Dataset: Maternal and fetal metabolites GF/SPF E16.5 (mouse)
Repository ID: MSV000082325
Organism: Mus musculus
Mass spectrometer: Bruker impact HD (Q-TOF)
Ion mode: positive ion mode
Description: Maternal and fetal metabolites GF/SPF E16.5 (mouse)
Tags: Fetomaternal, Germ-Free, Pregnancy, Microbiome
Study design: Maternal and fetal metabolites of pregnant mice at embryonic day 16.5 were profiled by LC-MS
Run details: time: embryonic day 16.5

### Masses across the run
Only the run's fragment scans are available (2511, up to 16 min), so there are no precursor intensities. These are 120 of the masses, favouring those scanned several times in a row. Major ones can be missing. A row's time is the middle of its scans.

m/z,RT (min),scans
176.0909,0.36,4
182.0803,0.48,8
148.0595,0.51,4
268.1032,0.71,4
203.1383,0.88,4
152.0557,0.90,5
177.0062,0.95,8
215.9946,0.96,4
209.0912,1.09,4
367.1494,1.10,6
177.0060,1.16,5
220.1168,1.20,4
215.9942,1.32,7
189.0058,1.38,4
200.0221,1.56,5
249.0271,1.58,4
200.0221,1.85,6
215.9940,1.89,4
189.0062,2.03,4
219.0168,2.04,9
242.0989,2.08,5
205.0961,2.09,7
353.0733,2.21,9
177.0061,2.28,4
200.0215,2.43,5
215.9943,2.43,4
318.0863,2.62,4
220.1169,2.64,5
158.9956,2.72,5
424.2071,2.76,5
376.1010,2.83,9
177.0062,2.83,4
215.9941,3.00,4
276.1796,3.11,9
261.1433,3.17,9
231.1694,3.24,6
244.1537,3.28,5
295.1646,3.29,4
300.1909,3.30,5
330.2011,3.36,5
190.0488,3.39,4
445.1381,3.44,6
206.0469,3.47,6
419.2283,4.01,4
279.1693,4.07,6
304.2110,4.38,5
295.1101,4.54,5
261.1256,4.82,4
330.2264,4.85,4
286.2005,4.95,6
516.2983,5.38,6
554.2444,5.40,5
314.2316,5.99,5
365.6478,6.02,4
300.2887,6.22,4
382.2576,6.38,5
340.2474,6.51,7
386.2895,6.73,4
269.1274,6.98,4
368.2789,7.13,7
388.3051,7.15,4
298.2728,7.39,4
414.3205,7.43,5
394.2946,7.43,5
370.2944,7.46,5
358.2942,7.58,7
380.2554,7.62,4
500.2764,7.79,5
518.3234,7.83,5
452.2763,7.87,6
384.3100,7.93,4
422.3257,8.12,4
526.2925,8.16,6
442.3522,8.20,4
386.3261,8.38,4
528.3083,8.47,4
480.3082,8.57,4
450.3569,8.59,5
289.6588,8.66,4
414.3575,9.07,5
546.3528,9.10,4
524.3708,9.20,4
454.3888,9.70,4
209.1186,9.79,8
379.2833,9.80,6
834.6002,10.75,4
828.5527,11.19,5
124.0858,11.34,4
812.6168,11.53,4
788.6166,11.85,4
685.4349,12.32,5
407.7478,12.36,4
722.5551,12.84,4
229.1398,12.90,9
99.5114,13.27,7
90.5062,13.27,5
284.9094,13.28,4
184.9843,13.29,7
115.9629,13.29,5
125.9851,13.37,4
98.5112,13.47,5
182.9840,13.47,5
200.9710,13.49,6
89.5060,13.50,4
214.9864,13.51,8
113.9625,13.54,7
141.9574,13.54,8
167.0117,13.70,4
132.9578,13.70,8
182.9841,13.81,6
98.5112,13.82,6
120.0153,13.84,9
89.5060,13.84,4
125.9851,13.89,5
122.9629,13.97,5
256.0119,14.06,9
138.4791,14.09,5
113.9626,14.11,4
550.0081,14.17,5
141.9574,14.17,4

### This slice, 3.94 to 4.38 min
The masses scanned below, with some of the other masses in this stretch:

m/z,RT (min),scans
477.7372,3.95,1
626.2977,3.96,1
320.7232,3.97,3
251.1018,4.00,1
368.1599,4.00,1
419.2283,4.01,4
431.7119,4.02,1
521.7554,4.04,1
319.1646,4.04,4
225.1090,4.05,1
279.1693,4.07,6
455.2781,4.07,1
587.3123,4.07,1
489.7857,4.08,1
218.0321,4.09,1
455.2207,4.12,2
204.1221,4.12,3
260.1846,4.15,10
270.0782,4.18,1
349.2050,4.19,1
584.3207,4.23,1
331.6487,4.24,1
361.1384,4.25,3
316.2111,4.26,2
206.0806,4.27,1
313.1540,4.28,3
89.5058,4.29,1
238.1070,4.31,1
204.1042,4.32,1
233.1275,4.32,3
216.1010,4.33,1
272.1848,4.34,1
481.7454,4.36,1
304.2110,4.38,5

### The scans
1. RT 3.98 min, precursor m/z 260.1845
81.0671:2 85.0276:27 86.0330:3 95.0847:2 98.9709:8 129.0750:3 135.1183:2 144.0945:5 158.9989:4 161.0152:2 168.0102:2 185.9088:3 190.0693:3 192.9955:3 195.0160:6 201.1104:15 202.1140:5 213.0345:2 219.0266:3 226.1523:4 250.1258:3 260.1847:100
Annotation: Ion formula probably C13H26NO4+.

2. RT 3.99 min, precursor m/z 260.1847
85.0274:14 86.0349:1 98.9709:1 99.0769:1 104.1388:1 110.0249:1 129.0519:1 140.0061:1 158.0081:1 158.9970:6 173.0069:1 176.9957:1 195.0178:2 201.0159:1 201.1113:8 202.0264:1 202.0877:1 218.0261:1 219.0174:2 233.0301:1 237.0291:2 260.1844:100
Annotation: Composition C13H26NO4+; not identified further. Confidence 0.94.
Peaks: m/z 85.0274 C4H5O2+; m/z 201.1113 C10H17O4+ loss of C3H9N; m/z 260.1844 C13H26NO4+ (precursor)

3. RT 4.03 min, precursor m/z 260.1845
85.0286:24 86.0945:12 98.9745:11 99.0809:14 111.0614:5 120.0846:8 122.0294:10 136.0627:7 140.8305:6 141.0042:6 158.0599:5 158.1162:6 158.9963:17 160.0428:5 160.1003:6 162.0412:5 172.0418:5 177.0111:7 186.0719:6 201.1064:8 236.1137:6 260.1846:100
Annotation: Ion formula probably C13H26NO4+.

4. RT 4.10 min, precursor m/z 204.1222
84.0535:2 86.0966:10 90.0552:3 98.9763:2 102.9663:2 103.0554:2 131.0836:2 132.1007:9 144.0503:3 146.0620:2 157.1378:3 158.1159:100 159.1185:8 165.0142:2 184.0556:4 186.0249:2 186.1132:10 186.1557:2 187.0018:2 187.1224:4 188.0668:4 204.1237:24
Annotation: Composition C9H18NO4+; not identified further. Confidence 0.94. Likely class: Carboxylic acids and derivatives. This scan alone may not settle the call.
Peaks: m/z 86.0966 C5H12N+; m/z 132.1007 C6H14NO2+ loss of C3H4O2; m/z 158.1159 C8H16NO2+ loss of CH2O2; m/z 204.1237 C9H18NO4+ (precursor)

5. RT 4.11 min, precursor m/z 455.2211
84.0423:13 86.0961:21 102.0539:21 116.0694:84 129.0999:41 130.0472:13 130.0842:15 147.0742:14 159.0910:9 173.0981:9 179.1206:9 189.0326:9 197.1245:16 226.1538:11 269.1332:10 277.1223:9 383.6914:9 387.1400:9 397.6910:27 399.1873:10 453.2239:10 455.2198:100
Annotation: Fragments with one fitting formula: 147.0742 C5H11N2O3+, 116.0694 C5H10NO2+, 102.0539 C4H8NO2+, 86.0961 C5H12N+.

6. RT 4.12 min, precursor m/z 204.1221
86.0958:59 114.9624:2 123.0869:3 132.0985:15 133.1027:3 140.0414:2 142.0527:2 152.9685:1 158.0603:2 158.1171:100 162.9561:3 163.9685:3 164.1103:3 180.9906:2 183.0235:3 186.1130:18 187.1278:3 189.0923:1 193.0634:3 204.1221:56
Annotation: Composition C9H18NO4+; not identified further. Confidence 0.94. Likely class: Carboxylic acids and derivatives. This scan alone may not settle the call.
Peaks: m/z 86.0958 C5H12N+; m/z 158.1171 C8H16NO2+ loss of CH2O2; m/z 186.1130 C9H16NO3+ loss of H2O; m/z 204.1221 C9H18NO4+ (precursor)

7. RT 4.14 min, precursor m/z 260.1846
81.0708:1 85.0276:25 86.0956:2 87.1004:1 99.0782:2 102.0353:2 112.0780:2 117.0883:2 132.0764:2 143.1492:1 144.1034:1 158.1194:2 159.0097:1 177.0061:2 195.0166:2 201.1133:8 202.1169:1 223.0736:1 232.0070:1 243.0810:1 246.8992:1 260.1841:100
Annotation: Composition C13H26NO4+; not identified further. Confidence 0.99. Likely class: Fatty Acyls.
Peaks: m/z 81.0708 C6H9+; m/z 85.0276 C4H5O2+; m/z 86.0956 C5H12N+; m/z 260.1841 C13H26NO4+ (precursor)

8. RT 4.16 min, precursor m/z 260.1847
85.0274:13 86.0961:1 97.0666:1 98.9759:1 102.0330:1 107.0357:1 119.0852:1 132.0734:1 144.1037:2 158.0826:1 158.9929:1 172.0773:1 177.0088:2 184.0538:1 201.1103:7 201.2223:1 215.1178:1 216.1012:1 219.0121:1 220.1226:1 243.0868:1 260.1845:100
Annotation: Composition C13H26NO4+; not identified further. Confidence 0.96. Likely class: Fatty Acyls.
Peaks: m/z 85.0274 C4H5O2+; m/z 86.0961 C5H12N+; m/z 102.0330 C7H4N+; m/z 119.0852 C9H11+; m/z 201.1103 C10H17O4+ loss of C3H9N; m/z 260.1845 C13H26NO4+ (precursor)

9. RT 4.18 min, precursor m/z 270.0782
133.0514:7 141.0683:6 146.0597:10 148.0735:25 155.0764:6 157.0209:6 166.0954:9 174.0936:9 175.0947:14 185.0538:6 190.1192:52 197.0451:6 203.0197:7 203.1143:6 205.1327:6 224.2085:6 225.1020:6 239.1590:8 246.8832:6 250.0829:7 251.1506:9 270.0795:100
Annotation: Ion formula probably C12H16NO4S+. This scan alone may not settle the call.

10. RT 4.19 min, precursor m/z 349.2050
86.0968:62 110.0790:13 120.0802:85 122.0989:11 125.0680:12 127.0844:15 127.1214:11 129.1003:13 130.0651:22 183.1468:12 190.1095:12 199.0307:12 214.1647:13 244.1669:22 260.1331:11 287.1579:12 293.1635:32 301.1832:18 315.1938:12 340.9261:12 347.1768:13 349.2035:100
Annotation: Fragments with one fitting formula: 130.0651 C9H8N+, 127.1214 C7H15N2+, 120.0802 C8H10N+, 86.0968 C5H12N+.

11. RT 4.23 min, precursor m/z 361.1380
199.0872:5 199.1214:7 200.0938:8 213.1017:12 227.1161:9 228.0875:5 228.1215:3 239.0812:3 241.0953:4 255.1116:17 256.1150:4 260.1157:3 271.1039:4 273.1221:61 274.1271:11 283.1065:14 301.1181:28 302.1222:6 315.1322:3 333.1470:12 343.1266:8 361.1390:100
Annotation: Likely formula C18H20N2O6 ([M+H]+, ion C18H21N2O6+). Confidence 0.95.
Chance of each structure for C18H20N2O6 [M+H]+: 0.09 CC1=C(CCC(=O)O)C(=Cc2[nH]c(C=O)c(C)c2CCC(=O)O)NC1=O (in silico); 0.03 Cc1c(-c2[nH]c(C=O)c(CCC(=O)O)c2C)[nH]c(C=O)c1CCC(=O)O (in silico); 0.03 Cc1c(C=O)[nH]c(-c2[nH]c(C=O)c(C)c2CCC(=O)O)c1CCC(=O)O (in silico); 0.85 other
Peaks: m/z 199.1214 C13H15N2+; m/z 213.1017 C13H13N2O+; m/z 227.1161 C14H15N2O+; m/z 239.0812 C14H11N2O2+; m/z 241.0953 C14H13N2O2+; m/z 255.1116 C15H15N2O2+; m/z 271.1039 C15H15N2O3+ loss of C3H6O3; m/z 273.1221 C15H17N2O3+ loss of C3H4O3; m/z 283.1065 C16H15N2O3+ loss of C2H6O3; m/z 301.1181 C16H17N2O4+ loss of C2H4O2; m/z 315.1322 C17H19N2O4+ loss of CH2O2; m/z 343.1266 C18H19N2O5+ loss of H2O; m/z 361.1390 C18H21N2O6+ (precursor)

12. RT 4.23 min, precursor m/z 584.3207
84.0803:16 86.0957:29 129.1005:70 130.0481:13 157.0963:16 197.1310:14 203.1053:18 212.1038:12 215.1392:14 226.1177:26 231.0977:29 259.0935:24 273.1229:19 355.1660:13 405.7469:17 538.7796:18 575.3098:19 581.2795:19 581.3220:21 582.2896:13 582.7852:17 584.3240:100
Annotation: Fragments with one fitting formula: 86.0957 C5H12N+, 84.0803 C5H10N+.

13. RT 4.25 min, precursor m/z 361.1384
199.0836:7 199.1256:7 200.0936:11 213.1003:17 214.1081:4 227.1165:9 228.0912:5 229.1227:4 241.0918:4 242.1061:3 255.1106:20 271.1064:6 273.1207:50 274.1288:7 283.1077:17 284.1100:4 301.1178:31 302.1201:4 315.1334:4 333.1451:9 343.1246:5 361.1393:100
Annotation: Likely formula C18H20N2O6 ([M+H]+, ion C18H21N2O6+). Confidence 0.94.
Chance of each structure for C18H20N2O6 [M+H]+: 0.09 CC1=C(CCC(=O)O)C(=Cc2[nH]c(C=O)c(C)c2CCC(=O)O)NC1=O (in silico); 0.03 Cc1c(-c2[nH]c(C=O)c(CCC(=O)O)c2C)[nH]c(C=O)c1CCC(=O)O (in silico); 0.03 Cc1c(C=O)[nH]c(-c2[nH]c(C=O)c(C)c2CCC(=O)O)c1CCC(=O)O (in silico); 0.85 other
Peaks: m/z 199.0836 C12H11N2O+; m/z 213.1003 C13H13N2O+; m/z 227.1165 C14H15N2O+; m/z 229.1227 C15H17O2+; m/z 255.1106 C15H15N2O2+; m/z 271.1064 C15H15N2O3+ loss of C3H6O3; m/z 273.1207 C15H17N2O3+ loss of C3H4O3; m/z 283.1077 C16H15N2O3+ loss of C2H6O3; m/z 301.1178 C16H17N2O4+ loss of C2H4O2; m/z 315.1334 C17H19N2O4+ loss of CH2O2; m/z 333.1451 C17H21N2O5+ loss of CO; m/z 343.1246 C18H19N2O5+ loss of H2O; m/z 361.1393 C18H21N2O6+ (precursor)

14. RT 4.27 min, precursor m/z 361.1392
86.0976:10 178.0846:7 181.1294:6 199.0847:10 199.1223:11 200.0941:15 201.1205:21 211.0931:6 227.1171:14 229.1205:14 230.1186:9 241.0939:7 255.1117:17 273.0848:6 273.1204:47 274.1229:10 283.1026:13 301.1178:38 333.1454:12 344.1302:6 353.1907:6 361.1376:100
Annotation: Ion formula probably C18H21N2O6+. Confidence 0.59.
Peaks: m/z 178.0846 C10H12NO2+; m/z 199.0847 C12H11N2O+; m/z 199.1223 C13H15N2+; m/z 227.1171 C14H15N2O+; m/z 229.1205 C15H17O2+; m/z 241.0939 C14H13N2O2+; m/z 255.1117 C15H15N2O2+; m/z 273.0848 C14H13N2O4+ loss of C4H8O2; m/z 273.1204 C15H17N2O3+ loss of C3H4O3; m/z 301.1178 C16H17N2O4+ loss of C2H4O2; m/z 333.1454 C17H21N2O5+ loss of CO; m/z 361.1376 C18H21N2O6+ (precursor)

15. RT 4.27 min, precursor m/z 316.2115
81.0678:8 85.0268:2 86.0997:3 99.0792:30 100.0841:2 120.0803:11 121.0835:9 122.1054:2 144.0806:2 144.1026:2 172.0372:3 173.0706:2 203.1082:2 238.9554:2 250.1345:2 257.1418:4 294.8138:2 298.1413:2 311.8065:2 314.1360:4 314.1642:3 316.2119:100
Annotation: Ion formula probably C16H30NO5+. Confidence 0.61.
Peaks: m/z 85.0268 C4H5O2+; m/z 99.0792 C6H11O+; m/z 120.0803 C8H10N+; m/z 144.0806 C10H10N+; m/z 316.2119 C16H30NO5+ (precursor)

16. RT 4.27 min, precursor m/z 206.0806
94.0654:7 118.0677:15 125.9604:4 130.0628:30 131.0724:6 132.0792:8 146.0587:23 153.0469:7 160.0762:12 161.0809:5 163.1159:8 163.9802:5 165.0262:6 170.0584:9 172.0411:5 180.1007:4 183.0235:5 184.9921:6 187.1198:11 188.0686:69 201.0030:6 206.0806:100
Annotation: [M+H]+ of C11H11NO3, probably Indolelactic acid, O=C(O)C(O)Cc1c[nH]c2ccccc12. Confidence 0.84. Likely class: Indoles and derivatives.
Chance of each structure for C11H11NO3 [M+H]+: 0.84 Indolelactic acid, O=C(O)C(O)Cc1c[nH]c2ccccc12; 0.16 other
Peaks: m/z 94.0654 C6H8N+; m/z 132.0792 C9H10N+ loss of C2H2O3; m/z 146.0587 C9H8NO+ loss of C2H4O2; m/z 170.0584 C11H8NO+ loss of 2 H2O; m/z 188.0686 C11H10NO2+ loss of H2O; m/z 206.0806 C11H12NO3+ (precursor)

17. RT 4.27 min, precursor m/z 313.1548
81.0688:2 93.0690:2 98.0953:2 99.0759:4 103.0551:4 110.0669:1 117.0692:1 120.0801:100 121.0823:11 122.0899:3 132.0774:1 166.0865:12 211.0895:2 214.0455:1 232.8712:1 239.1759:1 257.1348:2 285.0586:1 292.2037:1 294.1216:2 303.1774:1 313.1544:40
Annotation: [M+H]+ of C18H20N2O3; a weak lead is Phe-Phe, NC(Cc1ccccc1)C(=O)NC(Cc1ccccc1)C(=O)O or something close to it. Confidence 0.54. Likely class: Carboxylic acids and derivatives. This scan alone may not settle the call.
Peaks: m/z 120.0801 C8H10N+; m/z 166.0865 C9H12NO2+; m/z 313.1544 C18H21N2O3+ (precursor)

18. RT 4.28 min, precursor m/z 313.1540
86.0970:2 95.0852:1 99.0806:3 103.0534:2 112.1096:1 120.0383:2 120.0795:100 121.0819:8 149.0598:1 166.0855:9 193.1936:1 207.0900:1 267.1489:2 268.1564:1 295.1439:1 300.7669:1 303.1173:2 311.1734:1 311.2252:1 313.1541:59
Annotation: [M+H]+ of C18H20N2O3: Phe-Phe, NC(Cc1ccccc1)C(=O)NC(Cc1ccccc1)C(=O)O, or an isomer much like it. Confidence 0.94. Likely class: Carboxylic acids and derivatives.
Peaks: m/z 120.0795 C8H10N+; m/z 166.0855 C9H12NO2+; m/z 313.1541 C18H21N2O3+ (precursor)

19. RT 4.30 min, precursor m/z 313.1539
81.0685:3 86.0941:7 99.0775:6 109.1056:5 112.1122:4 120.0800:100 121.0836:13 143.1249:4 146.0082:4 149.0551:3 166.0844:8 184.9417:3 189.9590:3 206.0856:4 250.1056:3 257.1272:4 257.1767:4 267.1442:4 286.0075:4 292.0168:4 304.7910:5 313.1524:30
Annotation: [M+H]+ of C18H20N2O3; a weak lead is Phe-Phe, NC(Cc1ccccc1)C(=O)NC(Cc1ccccc1)C(=O)O or something close to it. Confidence 0.58. Likely class: Carboxylic acids and derivatives.
Peaks: m/z 112.1122 C7H14N+; m/z 120.0800 C8H10N+; m/z 166.0844 C9H12NO2+; m/z 313.1524 C18H21N2O3+ (precursor)

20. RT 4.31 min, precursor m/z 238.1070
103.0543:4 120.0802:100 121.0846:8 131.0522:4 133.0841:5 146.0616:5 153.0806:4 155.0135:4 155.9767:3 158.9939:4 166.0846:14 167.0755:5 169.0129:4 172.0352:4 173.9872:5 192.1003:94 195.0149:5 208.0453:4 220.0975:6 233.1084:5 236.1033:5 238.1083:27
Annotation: [M+H]+ of C12H15NO4; best candidate, uncertain: N-lactoyl-phenylalanine, CC(O)C(=O)NC(Cc1ccccc1)C(=O)O. Confidence 0.58. Likely class: Carboxylic acids and derivatives.
Chance of each structure for C12H15NO4 [M+H]+: 0.58 N-lactoyl-phenylalanine, CC(O)C(=O)NC(Cc1ccccc1)C(=O)O; 0.07 3-hydroxypropionyl phenylalanine, O=C(CCO)NC(Cc1ccccc1)C(=O)O; 0.35 other
Peaks: m/z 103.0543 C8H7+; m/z 120.0802 C8H10N+; m/z 133.0841 C6H13O3+; m/z 166.0846 C9H12NO2+ loss of C3H4O2; m/z 192.1003 C11H14NO2+ loss of CH2O2; m/z 238.1083 C12H16NO4+ (precursor)

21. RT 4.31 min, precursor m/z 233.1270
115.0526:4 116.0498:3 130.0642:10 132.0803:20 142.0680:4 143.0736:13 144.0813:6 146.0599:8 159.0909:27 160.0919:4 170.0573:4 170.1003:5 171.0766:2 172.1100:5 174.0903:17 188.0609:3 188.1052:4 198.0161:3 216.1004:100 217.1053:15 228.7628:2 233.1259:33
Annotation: [M+H]+ of C13H16N2O2. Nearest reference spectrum Tryptophan ethyl ester, CCOC(=O)C(N)Cc1c[nH]c2ccccc12; the fit is partial, so an isomer is as likely. Class: Organic acids and derivatives > Carboxylic acids and derivatives.
Peaks: m/z 130.0642 C9H8N+; m/z 132.0803 C9H10N+; m/z 144.0813 C10H10N+ loss of C3H7NO2; m/z 146.0599 C9H8NO+ loss of C4H9NO; m/z 159.0909 C10H11N2+ loss of C3H6O2; m/z 172.1100 C12H14N+ loss of CH3NO2; m/z 174.0903 C11H12NO+ loss of C2H5NO; m/z 216.1004 C13H14NO2+ loss of NH3; m/z 233.1259 C13H17N2O2+ (precursor)

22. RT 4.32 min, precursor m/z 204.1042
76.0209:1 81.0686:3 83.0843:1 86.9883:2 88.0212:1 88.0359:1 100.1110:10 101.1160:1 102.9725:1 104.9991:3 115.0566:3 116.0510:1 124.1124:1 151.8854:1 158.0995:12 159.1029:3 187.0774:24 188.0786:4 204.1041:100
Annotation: Likely formula C9H17NO2S ([M+H]+, ion C9H18NO2S+). Confidence 0.99. Likely class: Carboxylic acids and derivatives.
Chance of each structure for C9H17NO2S [M+H]+: 0.25 2-pentyl-1,3-thiazolidine-4-carboxylic acid, CCCCCC1NC(C(=O)O)CS1; 0.10 2-pentan-2-yl-1,3-thiazolidine-4-carboxylic acid, CCCC(C)C1NC(C(=O)O)CS1; 0.06 CC(C)CCC1NC(C(=O)O)CS1 (in silico); 0.59 other
Peaks: m/z 76.0209 C2H6NS+; m/z 81.0686 C6H9+; m/z 86.9883 C3H3OS+; m/z 100.1110 C6H14N+; m/z 104.9991 C3H5O2S+ loss of C6H13N; m/z 115.0566 C6H11S+ loss of C3H7NO2; m/z 158.0995 C8H16NS+ loss of CH2O2; m/z 187.0774 C9H15O2S+ loss of NH3; m/z 204.1041 C9H18NO2S+ (precursor)

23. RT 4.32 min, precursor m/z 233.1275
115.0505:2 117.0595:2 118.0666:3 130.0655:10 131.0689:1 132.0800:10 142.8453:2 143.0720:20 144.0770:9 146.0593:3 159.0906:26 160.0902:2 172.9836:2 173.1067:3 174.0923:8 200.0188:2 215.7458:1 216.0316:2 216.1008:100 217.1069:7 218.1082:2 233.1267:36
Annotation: [M+H]+ of C13H16N2O2. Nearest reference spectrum Tryptophan ethyl ester, CCOC(=O)C(N)Cc1c[nH]c2ccccc12; the fit is partial, so an isomer is as likely.
Peaks: m/z 130.0655 C9H8N+; m/z 132.0800 C9H10N+; m/z 159.0906 C10H11N2+ loss of C3H6O2; m/z 216.1008 C13H14NO2+ loss of NH3; m/z 233.1267 C13H17N2O2+ (precursor)

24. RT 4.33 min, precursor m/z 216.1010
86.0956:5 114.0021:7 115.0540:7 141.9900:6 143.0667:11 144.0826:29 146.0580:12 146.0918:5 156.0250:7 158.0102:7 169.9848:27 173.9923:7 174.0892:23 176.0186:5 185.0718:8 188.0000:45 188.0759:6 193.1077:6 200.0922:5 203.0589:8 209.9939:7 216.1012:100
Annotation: Elutes with scan 21, and together they fit one molecule, C13H16N2O2, as [M+H]+ there and [M+H-NH3]+ here. That would make the ion C13H14NO2+.

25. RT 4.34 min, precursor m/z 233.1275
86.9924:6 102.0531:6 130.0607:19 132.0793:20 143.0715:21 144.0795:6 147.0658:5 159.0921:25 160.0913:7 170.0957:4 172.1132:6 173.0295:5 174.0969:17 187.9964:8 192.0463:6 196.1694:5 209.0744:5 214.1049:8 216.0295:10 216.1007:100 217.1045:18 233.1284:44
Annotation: Ion formula probably C13H17N2O2+. This spectrum alone may not be enough to confirm it. Confidence 0.53.
Chance of each structure for C13H16N2O2 [M+H]+: 0.38 Tryptophan ethyl ester, CCOC(=O)C(N)Cc1c[nH]c2ccccc12; 0.62 other
Peaks: m/z 102.0531 C4H8NO2+; m/z 132.0793 C9H10N+; m/z 144.0795 C10H10N+ loss of C3H7NO2; m/z 170.0957 C12H12N+ loss of CH5NO2; m/z 216.1007 C13H14NO2+ loss of NH3; m/z 233.1284 C13H17N2O2+ (precursor)

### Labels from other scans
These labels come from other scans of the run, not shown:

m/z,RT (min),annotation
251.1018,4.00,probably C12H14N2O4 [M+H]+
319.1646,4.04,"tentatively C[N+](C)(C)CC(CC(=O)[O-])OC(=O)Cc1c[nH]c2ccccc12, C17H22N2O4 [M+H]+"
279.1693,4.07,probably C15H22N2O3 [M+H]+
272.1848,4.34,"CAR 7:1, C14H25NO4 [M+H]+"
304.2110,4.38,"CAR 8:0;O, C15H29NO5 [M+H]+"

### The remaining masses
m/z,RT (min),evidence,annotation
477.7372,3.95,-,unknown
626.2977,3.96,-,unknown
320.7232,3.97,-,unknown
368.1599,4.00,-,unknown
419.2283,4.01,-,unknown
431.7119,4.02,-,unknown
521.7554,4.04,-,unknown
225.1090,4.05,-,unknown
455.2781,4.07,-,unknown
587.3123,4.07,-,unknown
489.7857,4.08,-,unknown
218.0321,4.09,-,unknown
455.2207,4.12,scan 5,unknown
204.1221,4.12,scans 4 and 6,probably C9H18NO4+
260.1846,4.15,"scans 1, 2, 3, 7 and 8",tentatively C13H26NO4+
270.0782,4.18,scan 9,tentatively C12H16NO4S+
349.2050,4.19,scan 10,unknown
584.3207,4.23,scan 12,unknown
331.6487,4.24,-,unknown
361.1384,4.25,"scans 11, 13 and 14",probably C18H20N2O6 [M+H]+
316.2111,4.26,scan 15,tentatively C16H30NO5+
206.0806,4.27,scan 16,"likely Indolelactic acid, C11H11NO3 [M+H]+"
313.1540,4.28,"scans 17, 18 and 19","Phe-Phe or an isomer, C18H20N2O3 [M+H]+"
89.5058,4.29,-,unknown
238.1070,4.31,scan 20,"tentatively N-lactoyl-phenylalanine, C12H15NO4 [M+H]+"
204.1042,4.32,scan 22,probably C9H17NO2S [M+H]+
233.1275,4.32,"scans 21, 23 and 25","tentatively Tryptophan ethyl ester or an isomer, C13H16N2O2 [M+H]+"
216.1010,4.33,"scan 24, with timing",probably [M+H-NH3]+ of the molecule that gives 233.1275 (tentatively Tryptophan ethyl ester or an isomer)
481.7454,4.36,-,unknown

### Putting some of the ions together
- At 4.32 min, 2 masses probably come from one molecule, tentatively Tryptophan ethyl ester or an isomer (C13H16N2O2): 233.1275 [M+H]+ and 216.1010 [M+H-NH3]+.